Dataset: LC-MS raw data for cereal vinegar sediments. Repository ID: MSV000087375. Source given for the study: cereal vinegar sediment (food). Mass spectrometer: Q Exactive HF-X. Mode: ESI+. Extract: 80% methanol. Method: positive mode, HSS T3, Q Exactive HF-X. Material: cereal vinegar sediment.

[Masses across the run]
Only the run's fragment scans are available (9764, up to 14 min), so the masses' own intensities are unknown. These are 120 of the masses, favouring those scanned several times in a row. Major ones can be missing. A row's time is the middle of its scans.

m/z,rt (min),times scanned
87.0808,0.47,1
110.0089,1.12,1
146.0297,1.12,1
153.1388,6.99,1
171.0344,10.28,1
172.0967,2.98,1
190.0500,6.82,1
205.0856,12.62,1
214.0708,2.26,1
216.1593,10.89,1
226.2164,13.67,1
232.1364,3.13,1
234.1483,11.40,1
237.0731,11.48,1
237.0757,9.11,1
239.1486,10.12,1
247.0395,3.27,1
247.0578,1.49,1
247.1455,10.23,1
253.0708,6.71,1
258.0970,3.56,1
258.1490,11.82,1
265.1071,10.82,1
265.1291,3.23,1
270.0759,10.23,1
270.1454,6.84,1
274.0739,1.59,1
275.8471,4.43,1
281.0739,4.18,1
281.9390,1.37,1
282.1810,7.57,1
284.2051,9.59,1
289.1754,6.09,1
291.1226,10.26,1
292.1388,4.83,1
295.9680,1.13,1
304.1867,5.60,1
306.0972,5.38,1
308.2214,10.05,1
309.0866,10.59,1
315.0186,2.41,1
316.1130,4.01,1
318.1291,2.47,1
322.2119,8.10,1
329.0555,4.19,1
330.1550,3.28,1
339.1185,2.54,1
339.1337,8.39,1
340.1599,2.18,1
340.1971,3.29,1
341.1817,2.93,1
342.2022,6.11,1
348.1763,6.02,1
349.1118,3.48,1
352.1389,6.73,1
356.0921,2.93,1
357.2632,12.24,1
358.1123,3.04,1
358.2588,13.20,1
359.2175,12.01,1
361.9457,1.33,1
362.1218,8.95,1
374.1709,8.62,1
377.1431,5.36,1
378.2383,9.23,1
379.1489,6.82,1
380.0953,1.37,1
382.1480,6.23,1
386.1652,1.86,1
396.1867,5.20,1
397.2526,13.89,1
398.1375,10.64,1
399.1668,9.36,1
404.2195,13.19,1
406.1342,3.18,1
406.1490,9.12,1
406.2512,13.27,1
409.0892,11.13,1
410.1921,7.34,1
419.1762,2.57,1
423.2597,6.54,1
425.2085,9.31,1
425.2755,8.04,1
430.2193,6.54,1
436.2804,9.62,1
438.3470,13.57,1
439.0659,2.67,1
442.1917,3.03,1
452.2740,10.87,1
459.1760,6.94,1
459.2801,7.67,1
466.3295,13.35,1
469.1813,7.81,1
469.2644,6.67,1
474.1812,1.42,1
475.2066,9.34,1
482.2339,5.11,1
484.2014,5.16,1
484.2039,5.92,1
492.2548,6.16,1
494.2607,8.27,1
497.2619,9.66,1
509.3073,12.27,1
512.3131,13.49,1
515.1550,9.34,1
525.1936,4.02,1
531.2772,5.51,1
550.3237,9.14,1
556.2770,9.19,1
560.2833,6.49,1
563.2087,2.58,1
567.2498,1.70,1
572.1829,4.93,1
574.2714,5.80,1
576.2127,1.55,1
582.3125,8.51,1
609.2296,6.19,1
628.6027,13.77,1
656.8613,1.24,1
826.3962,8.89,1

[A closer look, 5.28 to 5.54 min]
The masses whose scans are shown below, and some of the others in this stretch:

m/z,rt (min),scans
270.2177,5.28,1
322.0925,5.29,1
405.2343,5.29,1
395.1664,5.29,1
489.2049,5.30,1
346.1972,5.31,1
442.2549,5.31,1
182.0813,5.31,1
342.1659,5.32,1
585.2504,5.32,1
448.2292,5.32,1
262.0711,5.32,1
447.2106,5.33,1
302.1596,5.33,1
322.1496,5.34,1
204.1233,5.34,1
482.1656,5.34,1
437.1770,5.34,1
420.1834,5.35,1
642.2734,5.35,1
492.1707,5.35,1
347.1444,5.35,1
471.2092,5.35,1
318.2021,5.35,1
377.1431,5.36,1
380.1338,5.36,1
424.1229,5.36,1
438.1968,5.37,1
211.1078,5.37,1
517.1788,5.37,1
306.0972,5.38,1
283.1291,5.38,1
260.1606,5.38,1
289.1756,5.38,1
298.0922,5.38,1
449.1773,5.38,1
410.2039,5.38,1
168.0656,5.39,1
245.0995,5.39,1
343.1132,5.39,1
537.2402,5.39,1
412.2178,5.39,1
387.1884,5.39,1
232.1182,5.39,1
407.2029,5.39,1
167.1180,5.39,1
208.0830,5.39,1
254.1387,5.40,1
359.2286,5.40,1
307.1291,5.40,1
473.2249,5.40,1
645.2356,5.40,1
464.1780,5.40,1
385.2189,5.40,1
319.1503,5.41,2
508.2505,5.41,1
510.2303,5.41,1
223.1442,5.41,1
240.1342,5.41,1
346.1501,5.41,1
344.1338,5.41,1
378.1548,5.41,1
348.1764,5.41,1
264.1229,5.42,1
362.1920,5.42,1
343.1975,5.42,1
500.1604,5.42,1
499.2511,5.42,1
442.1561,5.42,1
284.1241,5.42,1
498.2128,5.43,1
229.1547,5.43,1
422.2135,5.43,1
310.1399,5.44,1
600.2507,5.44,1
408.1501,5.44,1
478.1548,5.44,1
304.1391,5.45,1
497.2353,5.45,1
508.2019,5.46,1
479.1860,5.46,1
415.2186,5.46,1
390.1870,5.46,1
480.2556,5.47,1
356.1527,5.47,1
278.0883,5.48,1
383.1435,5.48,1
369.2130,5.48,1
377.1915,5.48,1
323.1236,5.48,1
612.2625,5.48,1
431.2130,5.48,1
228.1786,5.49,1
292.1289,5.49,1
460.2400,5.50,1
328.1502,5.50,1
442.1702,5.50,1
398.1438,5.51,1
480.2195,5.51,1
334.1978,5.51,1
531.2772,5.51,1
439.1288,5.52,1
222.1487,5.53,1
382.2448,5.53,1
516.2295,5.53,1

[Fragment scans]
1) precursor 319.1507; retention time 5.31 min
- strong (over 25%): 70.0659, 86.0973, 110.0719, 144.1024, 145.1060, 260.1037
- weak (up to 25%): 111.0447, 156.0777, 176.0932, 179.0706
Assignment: C13H23N2O7+; most likely C13H22N2O7 as [M+H]+. No structure assigned. A better scan would help confirm this.
Peaks:
179.0706: C10H11O3+
176.0932: C7H14NO4+
144.1024: C7H14NO2+
111.0447: C6H7O2+
86.0973: C5H12N+
70.0659: C4H8N+

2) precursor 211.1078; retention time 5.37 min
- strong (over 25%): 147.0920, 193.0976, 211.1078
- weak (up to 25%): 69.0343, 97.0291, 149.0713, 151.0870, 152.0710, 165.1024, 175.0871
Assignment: The ion is C10H15N2O3+.
Peaks:
211.1078: C10H15N2O3+ (precursor)
193.0976: C10H13N2O2+ (loss of H2O)
175.0871: C10H11N2O+ (loss of 2 H2O)
165.1024: C9H13N2O+ (loss of CH2O2)
152.0710: C8H10NO2+ (loss of C2H5NO)
151.0870: C8H11N2O+ (loss of C2H4O2)
149.0713: C8H9N2O+ (loss of C2H6O2)
147.0920: C9H11N2+ (loss of CH2O2 + H2O)
97.0291: C5H5O2+
69.0343: C4H5O+

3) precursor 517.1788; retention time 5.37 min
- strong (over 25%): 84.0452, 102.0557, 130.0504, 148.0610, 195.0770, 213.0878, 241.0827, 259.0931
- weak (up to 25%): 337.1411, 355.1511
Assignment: The ion is C20H29N4O12+.
Peaks:
355.1511: C16H23N2O7+
337.1411: C16H21N2O6+
259.0931: C10H15N2O6+
241.0827: C10H13N2O5+
213.0878: C9H13N2O4+
195.0770: C9H11N2O3+
148.0610: C5H10NO4+
130.0504: C5H8NO3+
102.0557: C4H8NO2+
84.0452: C4H6NO+

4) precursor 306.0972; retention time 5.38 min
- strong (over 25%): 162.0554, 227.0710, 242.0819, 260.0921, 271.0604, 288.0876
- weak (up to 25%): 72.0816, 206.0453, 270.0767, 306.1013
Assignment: C15H16NO6+; most likely C15H15NO6 as [M+H]+. No structure assigned.
Peaks:
306.1013: C15H16NO6+ (precursor)
288.0876: C15H14NO5+ (loss of H2O)
271.0604: C15H11O5+ (loss of H2O + NH3)
270.0767: C15H12NO4+ (loss of 2 H2O)
260.0921: C14H14NO4+ (loss of CH2O2)
242.0819: C14H12NO3+ (loss of CH2O2 + H2O)
227.0710: C14H11O3+ (loss of CH5NO3)
206.0453: C10H8NO4+
162.0554: C9H8NO2+
72.0816: C4H10N+

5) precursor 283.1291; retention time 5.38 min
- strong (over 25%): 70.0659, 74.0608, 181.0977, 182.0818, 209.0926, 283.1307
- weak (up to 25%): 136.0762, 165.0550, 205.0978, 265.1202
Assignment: The ion is C13H19N2O5+.
Peaks:
283.1307: C13H19N2O5+ (precursor)
265.1202: C13H17N2O4+ (loss of H2O)
209.0926: C10H13N2O3+ (loss of C3H6O2)
205.0978: C11H13N2O2+ (loss of C2H6O3)
182.0818: C9H12NO3+
181.0977: C9H13N2O2+
165.0550: C9H9O3+
136.0762: C8H10NO+
74.0608: C3H8NO+
70.0659: C4H8N+

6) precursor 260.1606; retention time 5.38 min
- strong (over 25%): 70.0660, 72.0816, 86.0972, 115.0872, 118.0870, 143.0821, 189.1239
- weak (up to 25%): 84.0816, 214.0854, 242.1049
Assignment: C11H22N3O4+; most likely C11H21N3O4 as [M+H]+. No structure assigned.
Peaks:
189.1239: C8H17N2O3+ (loss of C3H5NO)
143.0821: C6H11N2O2+
118.0870: C5H12NO2+
115.0872: C5H11N2O+
86.0972: C5H12N+
84.0816: C5H10N+
72.0816: C4H10N+
70.0660: C4H8N+

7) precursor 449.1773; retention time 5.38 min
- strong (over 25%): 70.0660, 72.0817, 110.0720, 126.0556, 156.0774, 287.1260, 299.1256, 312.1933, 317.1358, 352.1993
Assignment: Losses from the precursor: C5H8O4 to 317.1358, C6H10O5 to 287.1260. By mass alone: 156.0774 C6H10N3O2+, 126.0556 C6H8NO2+, 110.0720 C5H8N3+, 72.0817 C4H10N+, 70.0660 C4H8N+. Commonly read as 110.0720 (histidine immonium), 70.0660 (proline immonium), though other structures fit.

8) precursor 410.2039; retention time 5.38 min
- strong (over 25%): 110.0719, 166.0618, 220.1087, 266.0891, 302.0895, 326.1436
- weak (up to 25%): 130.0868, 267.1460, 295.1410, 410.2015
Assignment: By mass alone: 130.0868 C6H12NO2+, 110.0719 C5H8N3+. Commonly read as 110.0719 (histidine immonium), though other structures fit.

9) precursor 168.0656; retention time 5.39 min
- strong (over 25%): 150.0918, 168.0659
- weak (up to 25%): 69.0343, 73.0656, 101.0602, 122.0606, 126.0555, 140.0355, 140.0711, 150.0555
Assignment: The ion is C8H10NO3+.
Peaks:
168.0659: C8H10NO3+ (precursor)
150.0555: C8H8NO2+ (loss of H2O)
140.0711: C7H10NO2+ (loss of CO)
140.0355: C6H6NO3+ (loss of C2H4)
126.0555: C6H8NO2+ (loss of C2H2O)
122.0606: C7H8NO+ (loss of CH2O2)
101.0602: C5H9O2+ (loss of C3HNO)
69.0343: C4H5O+ (loss of C4H5NO2)

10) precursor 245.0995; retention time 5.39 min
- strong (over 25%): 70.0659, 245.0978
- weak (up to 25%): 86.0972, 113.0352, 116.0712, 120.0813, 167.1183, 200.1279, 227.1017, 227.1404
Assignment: Unassigned.

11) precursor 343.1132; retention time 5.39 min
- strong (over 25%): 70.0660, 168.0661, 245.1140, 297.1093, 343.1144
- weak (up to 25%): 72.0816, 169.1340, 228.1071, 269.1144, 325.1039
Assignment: The ion is C14H19N2O8+.
Peaks:
343.1144: C14H19N2O8+ (precursor)
325.1039: C14H17N2O7+ (loss of H2O)
297.1093: C13H17N2O6+ (loss of CH2O2)
269.1144: C12H17N2O5+ (loss of C2H2O3)
245.1140: C10H17N2O5+ (loss of C4H2O3)
168.0661: C8H10NO3+
72.0816: C4H10N+
70.0660: C4H8N+

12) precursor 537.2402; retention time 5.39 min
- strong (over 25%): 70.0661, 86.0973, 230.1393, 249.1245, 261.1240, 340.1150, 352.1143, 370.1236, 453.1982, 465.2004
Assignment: By mass alone: 86.0973 C5H12N+. Commonly read as 86.0973 (leucine or isoleucine immonium), though other structures fit.

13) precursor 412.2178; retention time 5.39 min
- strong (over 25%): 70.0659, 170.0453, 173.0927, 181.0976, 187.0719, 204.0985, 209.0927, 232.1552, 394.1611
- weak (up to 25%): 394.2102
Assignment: Tentative composition C17H34NO10+. A better scan would help confirm this.

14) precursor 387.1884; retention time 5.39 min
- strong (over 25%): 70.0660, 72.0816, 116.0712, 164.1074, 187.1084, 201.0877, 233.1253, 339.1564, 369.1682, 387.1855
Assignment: By mass alone: 164.1074 C10H14NO+, 116.0712 C5H10NO2+, 72.0816 C4H10N+, 70.0660 C4H8N+. Commonly read as 70.0660 (proline immonium), though other structures fit.

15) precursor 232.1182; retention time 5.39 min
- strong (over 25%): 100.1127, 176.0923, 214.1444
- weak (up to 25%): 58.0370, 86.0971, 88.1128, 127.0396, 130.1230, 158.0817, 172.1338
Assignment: Tentative composition C10H18NO5+. This spectrum alone may not be enough to confirm it.
Peaks:
176.0923: C7H14NO4+ (loss of C3H4O)
158.0817: C7H12NO3+ (loss of C3H6O2)
130.1230: C7H16NO+
127.0396: C6H7O3+
100.1127: C6H14N+
88.1128: C5H14N+
86.0971: C5H12N+

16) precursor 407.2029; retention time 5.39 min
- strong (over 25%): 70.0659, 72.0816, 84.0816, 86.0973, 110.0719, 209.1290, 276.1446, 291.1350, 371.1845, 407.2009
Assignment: Ranked ion formulas (unconfirmed): C18H27N6O5+, score 0.14. Losses from the precursor: 2 H2O to 371.1845. By mass alone: 110.0719 C5H8N3+, 86.0973 C5H12N+, 84.0816 C5H10N+, 72.0816 C4H10N+, 70.0659 C4H8N+. Commonly read as 110.0719 (histidine immonium), 86.0973 (leucine or isoleucine immonium), 84.0816 (lysine or pipecolate immonium), though other structures fit.

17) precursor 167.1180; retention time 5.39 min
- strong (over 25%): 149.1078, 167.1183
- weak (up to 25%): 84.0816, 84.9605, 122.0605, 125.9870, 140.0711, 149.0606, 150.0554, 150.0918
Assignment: C9H15N2O+; most likely C9H14N2O as [M+H]+. No structure assigned.
Peaks:
167.1183: C9H15N2O+ (precursor)
150.0918: C9H12NO+ (loss of NH3)
149.1078: C9H13N2+ (loss of H2O)
84.0816: C5H10N+ (loss of C4H5NO)

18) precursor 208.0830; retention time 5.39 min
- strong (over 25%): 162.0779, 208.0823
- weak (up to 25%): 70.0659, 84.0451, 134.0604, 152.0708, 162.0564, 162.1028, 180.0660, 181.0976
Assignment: Ranked ion formulas (unconfirmed): C8H10N5O2+, score 0.89. Top candidate: [M+H]+ of C8H9N5O2. If C8H10N5O2+: fragments: 162.0779 C7H8N5+, 84.0451 C4H6NO+, 70.0659 C4H8N+. Losses from the precursor: CH2O2 to 162.0779.

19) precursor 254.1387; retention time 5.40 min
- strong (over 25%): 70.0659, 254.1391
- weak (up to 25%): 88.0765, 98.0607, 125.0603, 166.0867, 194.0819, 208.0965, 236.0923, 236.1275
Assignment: The ion is C13H20NO4+.
Peaks:
254.1391: C13H20NO4+ (precursor)
194.0819: C10H12NO3+ (loss of C3H8O)
166.0867: C9H12NO2+ (loss of C4H8O2)
125.0603: C7H9O2+
98.0607: C5H8NO+
88.0765: C4H10NO+
70.0659: C4H8N+

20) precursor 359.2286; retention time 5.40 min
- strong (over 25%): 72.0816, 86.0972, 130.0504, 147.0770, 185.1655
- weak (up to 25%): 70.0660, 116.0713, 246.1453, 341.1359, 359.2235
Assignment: Tentatively Leu-Val-Gln, CC(C)CC(N)C(=O)NC(C(=O)NC(CCC(N)=O)C(=O)O)C(C)C or a related isomer (C16H30N4O5, [M+H]+).
Peaks:
246.1453: C10H20N3O4+
185.1655: C10H21N2O+
147.0770: C5H11N2O3+
130.0504: C5H8NO3+
116.0713: C5H10NO2+
86.0972: C5H12N+
72.0816: C4H10N+
70.0660: C4H8N+

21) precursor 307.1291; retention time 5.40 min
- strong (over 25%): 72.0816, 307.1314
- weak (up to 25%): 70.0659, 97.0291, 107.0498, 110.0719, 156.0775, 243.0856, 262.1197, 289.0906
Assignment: Tentative composition C15H19N2O5+.
Peaks:
307.1314: C15H19N2O5+ (precursor)
107.0498: C7H7O+
97.0291: C5H5O2+
72.0816: C4H10N+
70.0659: C4H8N+

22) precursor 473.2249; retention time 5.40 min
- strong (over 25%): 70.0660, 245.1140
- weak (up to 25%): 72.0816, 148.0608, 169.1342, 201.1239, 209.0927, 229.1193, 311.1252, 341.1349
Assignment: Ranked ion formulas (unconfirmed): C23H34N2NaO7+, score 0.08. By mass alone: 169.1342 C9H17N2O+, 72.0816 C4H10N+, 70.0660 C4H8N+. Commonly read as 70.0660 (proline immonium), though other structures fit.

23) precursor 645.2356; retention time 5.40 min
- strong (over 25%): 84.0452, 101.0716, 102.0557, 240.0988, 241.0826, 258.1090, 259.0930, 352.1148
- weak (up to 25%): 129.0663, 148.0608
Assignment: C25H37N6O14+; most likely C25H36N6O14 as [M+H]+. No structure assigned.
Peaks:
352.1148: C15H18N3O7+
259.0930: C10H15N2O6+
258.1090: C10H16N3O5+
241.0826: C10H13N2O5+
240.0988: C10H14N3O4+
148.0608: C5H10NO4+
129.0663: C5H9N2O2+
102.0557: C4H8NO2+
101.0716: C4H9N2O+
84.0452: C4H6NO+

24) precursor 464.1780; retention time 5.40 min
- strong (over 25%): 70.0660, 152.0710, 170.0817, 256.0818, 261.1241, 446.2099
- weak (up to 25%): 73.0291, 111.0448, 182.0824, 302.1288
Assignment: C19H30NO12+; most likely C19H29NO12 as [M+H]+. No structure assigned.
Peaks:
256.0818: C11H14NO6+
182.0824: C9H12NO3+
170.0817: C8H12NO3+
152.0710: C8H10NO2+
111.0448: C6H7O2+
73.0291: C3H5O2+
70.0660: C4H8N+

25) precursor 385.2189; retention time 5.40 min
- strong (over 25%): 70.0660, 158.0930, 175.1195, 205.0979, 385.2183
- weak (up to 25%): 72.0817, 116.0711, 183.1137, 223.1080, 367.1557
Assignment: Ranked ion formulas (unconfirmed): C16H29N6O5+, score 0.23. By mass alone: 158.0930 C6H12N3O2+, 116.0711 C5H10NO2+, 72.0817 C4H10N+, 70.0660 C4H8N+. Commonly read as 70.0660 (proline immonium), though other structures fit.

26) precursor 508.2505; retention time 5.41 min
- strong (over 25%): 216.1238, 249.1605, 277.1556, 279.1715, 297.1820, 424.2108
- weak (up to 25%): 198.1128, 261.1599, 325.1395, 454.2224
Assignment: Losses from the precursor: 3 H2O to 454.2224.

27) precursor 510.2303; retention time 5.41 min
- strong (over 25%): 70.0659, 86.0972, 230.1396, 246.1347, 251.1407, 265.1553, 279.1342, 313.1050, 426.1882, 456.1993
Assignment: By mass alone: 86.0972 C5H12N+, 70.0659 C4H8N+. Commonly read as 86.0972 (leucine or isoleucine immonium), 70.0659 (proline immonium), though other structures fit.

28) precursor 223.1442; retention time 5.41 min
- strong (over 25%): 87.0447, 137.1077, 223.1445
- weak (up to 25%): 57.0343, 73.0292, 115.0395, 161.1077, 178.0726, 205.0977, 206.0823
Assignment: The ion is C12H19N2O2+.
Peaks:
223.1445: C12H19N2O2+ (precursor)
161.1077: C10H13N2+ (loss of C2H6O2)
137.1077: C8H13N2+ (loss of C4H6O2)
87.0447: C4H7O2+
73.0292: C3H5O2+
57.0343: C3H5O+

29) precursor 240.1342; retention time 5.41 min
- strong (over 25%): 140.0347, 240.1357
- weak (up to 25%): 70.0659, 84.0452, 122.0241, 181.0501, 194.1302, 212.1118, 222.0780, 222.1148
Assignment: Tentative composition C11H18N3O3+.
Peaks:
240.1357: C11H18N3O3+ (precursor)
194.1302: C10H16N3O+ (loss of CH2O2)
140.0347: C6H6NO3+
122.0241: C6H4NO2+
84.0452: C4H6NO+
70.0659: C4H8N+

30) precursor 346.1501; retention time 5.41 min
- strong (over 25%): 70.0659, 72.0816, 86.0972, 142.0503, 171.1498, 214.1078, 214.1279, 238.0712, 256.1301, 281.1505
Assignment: Ranked ion formulas (unconfirmed): C16H20N5O4+, score 0.08. By mass alone: 171.1498 C9H19N2O+, 142.0503 C6H8NO3+, 86.0972 C5H12N+, 72.0816 C4H10N+, 70.0659 C4H8N+. Commonly read as 86.0972 (leucine or isoleucine immonium), 70.0659 (proline immonium), though other structures fit.

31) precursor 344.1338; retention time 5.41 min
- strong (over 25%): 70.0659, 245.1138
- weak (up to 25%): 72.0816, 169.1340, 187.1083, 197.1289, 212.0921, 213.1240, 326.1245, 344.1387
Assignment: The ion is C15H22NO8+. A better scan would help confirm this. Some main peaks are unassigned, so the spectrum may be mixed.

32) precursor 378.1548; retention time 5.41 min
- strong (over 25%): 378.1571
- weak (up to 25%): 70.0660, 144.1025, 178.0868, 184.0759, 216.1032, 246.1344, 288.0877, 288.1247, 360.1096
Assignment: Losses from the precursor: C6H10O5 to 216.1032. By mass alone: 144.1025 C7H14NO2+, 70.0660 C4H8N+. Commonly read as 70.0660 (proline immonium), though other structures fit.

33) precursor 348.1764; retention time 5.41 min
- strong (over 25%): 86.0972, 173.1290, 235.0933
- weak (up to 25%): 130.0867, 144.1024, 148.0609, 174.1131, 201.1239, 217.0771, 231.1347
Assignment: C14H26N3O7+; most likely C14H25N3O7 as [M+H]+. No structure assigned.
Peaks:
235.0933: C8H15N2O6+
231.1347: C10H19N2O4+
201.1239: C9H17N2O3+
174.1131: C8H16NO3+
173.1290: C8H17N2O2+
148.0609: C5H10NO4+
144.1024: C7H14NO2+
130.0867: C6H12NO2+
86.0972: C5H12N+
Possible structures for C14H25N3O7 [M+H]+ (probability):
Ile-Ser-Glu, CCC(C)C(N)C(=O)NC(CO)C(=O)NC(CCC(=O)O)C(=O)O: 0.25
Leu-Ser-Glu, CC(C)CC(N)C(=O)NC(CO)C(=O)NC(CCC(=O)O)C(=O)O: 0.06
something else: 0.69

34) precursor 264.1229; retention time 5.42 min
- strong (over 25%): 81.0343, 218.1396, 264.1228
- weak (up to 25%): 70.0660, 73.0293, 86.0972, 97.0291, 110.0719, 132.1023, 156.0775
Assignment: C14H18NO4+; most likely C14H17NO4 as [M+H]+. No structure assigned.
Peaks:
264.1228: C14H18NO4+ (precursor)
132.1023: C6H14NO2+
97.0291: C5H5O2+
86.0972: C5H12N+
81.0343: C5H5O+
73.0293: C3H5O2+
70.0660: C4H8N+

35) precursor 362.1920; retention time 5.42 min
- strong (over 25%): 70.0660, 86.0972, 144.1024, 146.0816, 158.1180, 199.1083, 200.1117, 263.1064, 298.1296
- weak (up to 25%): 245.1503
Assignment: Tentative composition C15H28N3O7+.
Peaks:
298.1296: C14H20NO6+
245.1503: C11H21N2O4+
199.1083: C9H15N2O3+
158.1180: C8H16NO2+
146.0816: C6H12NO3+
144.1024: C7H14NO2+
86.0972: C5H12N+
70.0660: C4H8N+

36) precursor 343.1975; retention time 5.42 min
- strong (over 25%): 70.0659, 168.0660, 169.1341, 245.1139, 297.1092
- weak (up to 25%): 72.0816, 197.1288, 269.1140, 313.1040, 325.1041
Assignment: By mass alone: 169.1341 C9H17N2O+, 168.0660 C8H10NO3+, 72.0816 C4H10N+, 70.0659 C4H8N+. Commonly read as 70.0659 (proline immonium), though other structures fit.

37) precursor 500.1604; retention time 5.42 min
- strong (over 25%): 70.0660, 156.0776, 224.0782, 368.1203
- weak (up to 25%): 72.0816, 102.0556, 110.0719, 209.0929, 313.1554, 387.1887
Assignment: Losses from the precursor: C5H8O4 to 368.1203. By mass alone: 156.0776 C6H10N3O2+, 110.0719 C5H8N3+, 102.0556 C4H8NO2+, 72.0816 C4H10N+, 70.0660 C4H8N+. Commonly read as 110.0719 (histidine immonium), 70.0660 (proline immonium), though other structures fit.

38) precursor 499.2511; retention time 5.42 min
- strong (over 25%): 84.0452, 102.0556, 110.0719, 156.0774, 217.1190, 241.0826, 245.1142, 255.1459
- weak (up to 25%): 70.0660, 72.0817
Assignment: Ranked ion formulas (unconfirmed): C21H35N6O8+, score 0.16. By mass alone: 156.0774 C6H10N3O2+, 110.0719 C5H8N3+, 102.0556 C4H8NO2+, 84.0452 C4H6NO+, 70.0660 C4H8N+. Commonly read as 110.0719 (histidine immonium), 84.0452 (glutamate or glutamine fragment), 70.0660 (proline immonium), though other structures fit.

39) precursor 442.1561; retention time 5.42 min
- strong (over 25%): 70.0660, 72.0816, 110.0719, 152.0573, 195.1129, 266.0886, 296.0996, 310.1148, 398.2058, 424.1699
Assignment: Losses from the precursor: C5H8O4 to 310.1148, C6H10O4 to 296.0996. By mass alone: 110.0719 C5H8N3+, 72.0816 C4H10N+, 70.0660 C4H8N+. Commonly read as 110.0719 (histidine immonium), 70.0660 (proline immonium), though other structures fit.

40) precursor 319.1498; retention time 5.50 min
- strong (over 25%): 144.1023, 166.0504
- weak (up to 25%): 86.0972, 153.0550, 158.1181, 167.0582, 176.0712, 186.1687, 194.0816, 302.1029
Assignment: C13H23N2O7+; most likely C13H22N2O7 as [M+H]+. No structure assigned.
Peaks:
194.0816: C10H12NO3+
176.0712: C10H10NO2+
167.0582: C8H9NO3+•
166.0504: C8H8NO3+
158.1181: C8H16NO2+
153.0550: C8H9O3+
144.1023: C7H14NO2+
86.0972: C5H12N+

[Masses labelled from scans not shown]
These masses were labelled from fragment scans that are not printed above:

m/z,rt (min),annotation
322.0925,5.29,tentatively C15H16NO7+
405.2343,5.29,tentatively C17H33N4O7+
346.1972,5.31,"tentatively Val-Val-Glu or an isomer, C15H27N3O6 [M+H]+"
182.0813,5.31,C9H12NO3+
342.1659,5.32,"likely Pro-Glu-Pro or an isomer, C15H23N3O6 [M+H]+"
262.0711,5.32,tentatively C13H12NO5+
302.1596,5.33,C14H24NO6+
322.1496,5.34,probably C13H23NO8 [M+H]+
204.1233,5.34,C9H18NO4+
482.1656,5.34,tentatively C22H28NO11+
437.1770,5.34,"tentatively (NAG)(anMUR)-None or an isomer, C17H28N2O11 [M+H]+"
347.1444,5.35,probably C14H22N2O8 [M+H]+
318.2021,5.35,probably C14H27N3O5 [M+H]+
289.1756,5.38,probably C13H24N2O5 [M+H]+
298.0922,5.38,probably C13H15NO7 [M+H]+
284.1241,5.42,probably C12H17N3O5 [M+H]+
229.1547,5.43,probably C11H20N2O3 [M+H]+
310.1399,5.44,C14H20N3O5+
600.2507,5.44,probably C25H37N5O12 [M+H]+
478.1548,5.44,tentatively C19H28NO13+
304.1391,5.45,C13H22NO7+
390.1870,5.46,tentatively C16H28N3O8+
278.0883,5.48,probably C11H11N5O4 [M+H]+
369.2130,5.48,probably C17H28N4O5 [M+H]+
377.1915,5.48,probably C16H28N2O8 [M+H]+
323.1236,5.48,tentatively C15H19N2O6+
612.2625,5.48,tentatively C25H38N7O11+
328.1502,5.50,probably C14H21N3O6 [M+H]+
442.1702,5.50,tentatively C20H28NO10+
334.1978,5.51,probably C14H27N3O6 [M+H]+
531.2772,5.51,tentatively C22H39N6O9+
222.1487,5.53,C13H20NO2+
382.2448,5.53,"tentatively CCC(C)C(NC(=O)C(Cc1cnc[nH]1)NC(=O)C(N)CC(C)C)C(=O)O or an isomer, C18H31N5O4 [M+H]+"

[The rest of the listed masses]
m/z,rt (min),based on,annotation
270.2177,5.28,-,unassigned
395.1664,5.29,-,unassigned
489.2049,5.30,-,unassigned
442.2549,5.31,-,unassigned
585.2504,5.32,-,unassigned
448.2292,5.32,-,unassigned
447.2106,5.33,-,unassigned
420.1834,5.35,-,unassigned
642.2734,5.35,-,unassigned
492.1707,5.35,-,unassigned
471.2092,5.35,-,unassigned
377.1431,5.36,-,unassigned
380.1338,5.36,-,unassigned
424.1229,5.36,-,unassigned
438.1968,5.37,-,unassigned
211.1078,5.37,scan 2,C10H15N2O3+
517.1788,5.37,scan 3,C20H29N4O12+
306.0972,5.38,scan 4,probably C15H15NO6 [M+H]+
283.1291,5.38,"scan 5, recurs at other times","C13H19N2O5+ (perhaps background, or a peak's tail)"
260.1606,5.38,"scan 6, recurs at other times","probably C11H21N3O4 [M+H]+ (perhaps background, or a peak's tail)"
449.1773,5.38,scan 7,unassigned
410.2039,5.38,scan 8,unassigned
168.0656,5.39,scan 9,C8H10NO3+
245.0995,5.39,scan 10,unassigned
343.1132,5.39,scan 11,C14H19N2O8+
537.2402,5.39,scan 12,unassigned
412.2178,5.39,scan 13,tentatively C17H34NO10+
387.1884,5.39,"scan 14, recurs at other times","unassigned (perhaps background, or a peak's tail)"
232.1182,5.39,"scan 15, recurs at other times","tentatively C10H18NO5+ (perhaps background, or a peak's tail)"
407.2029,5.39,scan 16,unassigned
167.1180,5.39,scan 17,probably C9H14N2O [M+H]+
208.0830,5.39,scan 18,unassigned
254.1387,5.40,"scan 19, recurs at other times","C13H20NO4+ (perhaps background, or a peak's tail)"
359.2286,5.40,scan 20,"tentatively Leu-Val-Gln or an isomer, C16H30N4O5 [M+H]+"
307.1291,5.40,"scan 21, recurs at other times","tentatively C15H19N2O5+ (perhaps background, or a peak's tail)"
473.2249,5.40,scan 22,unassigned
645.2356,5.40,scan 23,probably C25H36N6O14 [M+H]+
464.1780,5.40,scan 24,probably C19H29NO12 [M+H]+
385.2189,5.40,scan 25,unassigned
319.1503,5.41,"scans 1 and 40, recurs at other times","probably C13H22N2O7 [M+H]+ (perhaps background, or a peak's tail)"
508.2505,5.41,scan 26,unassigned
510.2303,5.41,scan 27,unassigned
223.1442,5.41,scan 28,C12H19N2O2+
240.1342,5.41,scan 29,tentatively C11H18N3O3+
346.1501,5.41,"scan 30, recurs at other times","unassigned (perhaps background, or a peak's tail)"
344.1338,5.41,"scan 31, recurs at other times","probably C15H22NO8+ (the spectrum may be mixed) (perhaps background, or a peak's tail)"
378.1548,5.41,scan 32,unassigned
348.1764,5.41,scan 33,probably C14H25N3O7 [M+H]+
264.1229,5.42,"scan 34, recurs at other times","probably C14H17NO4 [M+H]+ (perhaps background, or a peak's tail)"
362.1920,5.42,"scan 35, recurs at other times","tentatively C15H28N3O7+ (perhaps background, or a peak's tail)"
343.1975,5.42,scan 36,unassigned
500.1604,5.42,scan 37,unassigned
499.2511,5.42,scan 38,unassigned
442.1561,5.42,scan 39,unassigned
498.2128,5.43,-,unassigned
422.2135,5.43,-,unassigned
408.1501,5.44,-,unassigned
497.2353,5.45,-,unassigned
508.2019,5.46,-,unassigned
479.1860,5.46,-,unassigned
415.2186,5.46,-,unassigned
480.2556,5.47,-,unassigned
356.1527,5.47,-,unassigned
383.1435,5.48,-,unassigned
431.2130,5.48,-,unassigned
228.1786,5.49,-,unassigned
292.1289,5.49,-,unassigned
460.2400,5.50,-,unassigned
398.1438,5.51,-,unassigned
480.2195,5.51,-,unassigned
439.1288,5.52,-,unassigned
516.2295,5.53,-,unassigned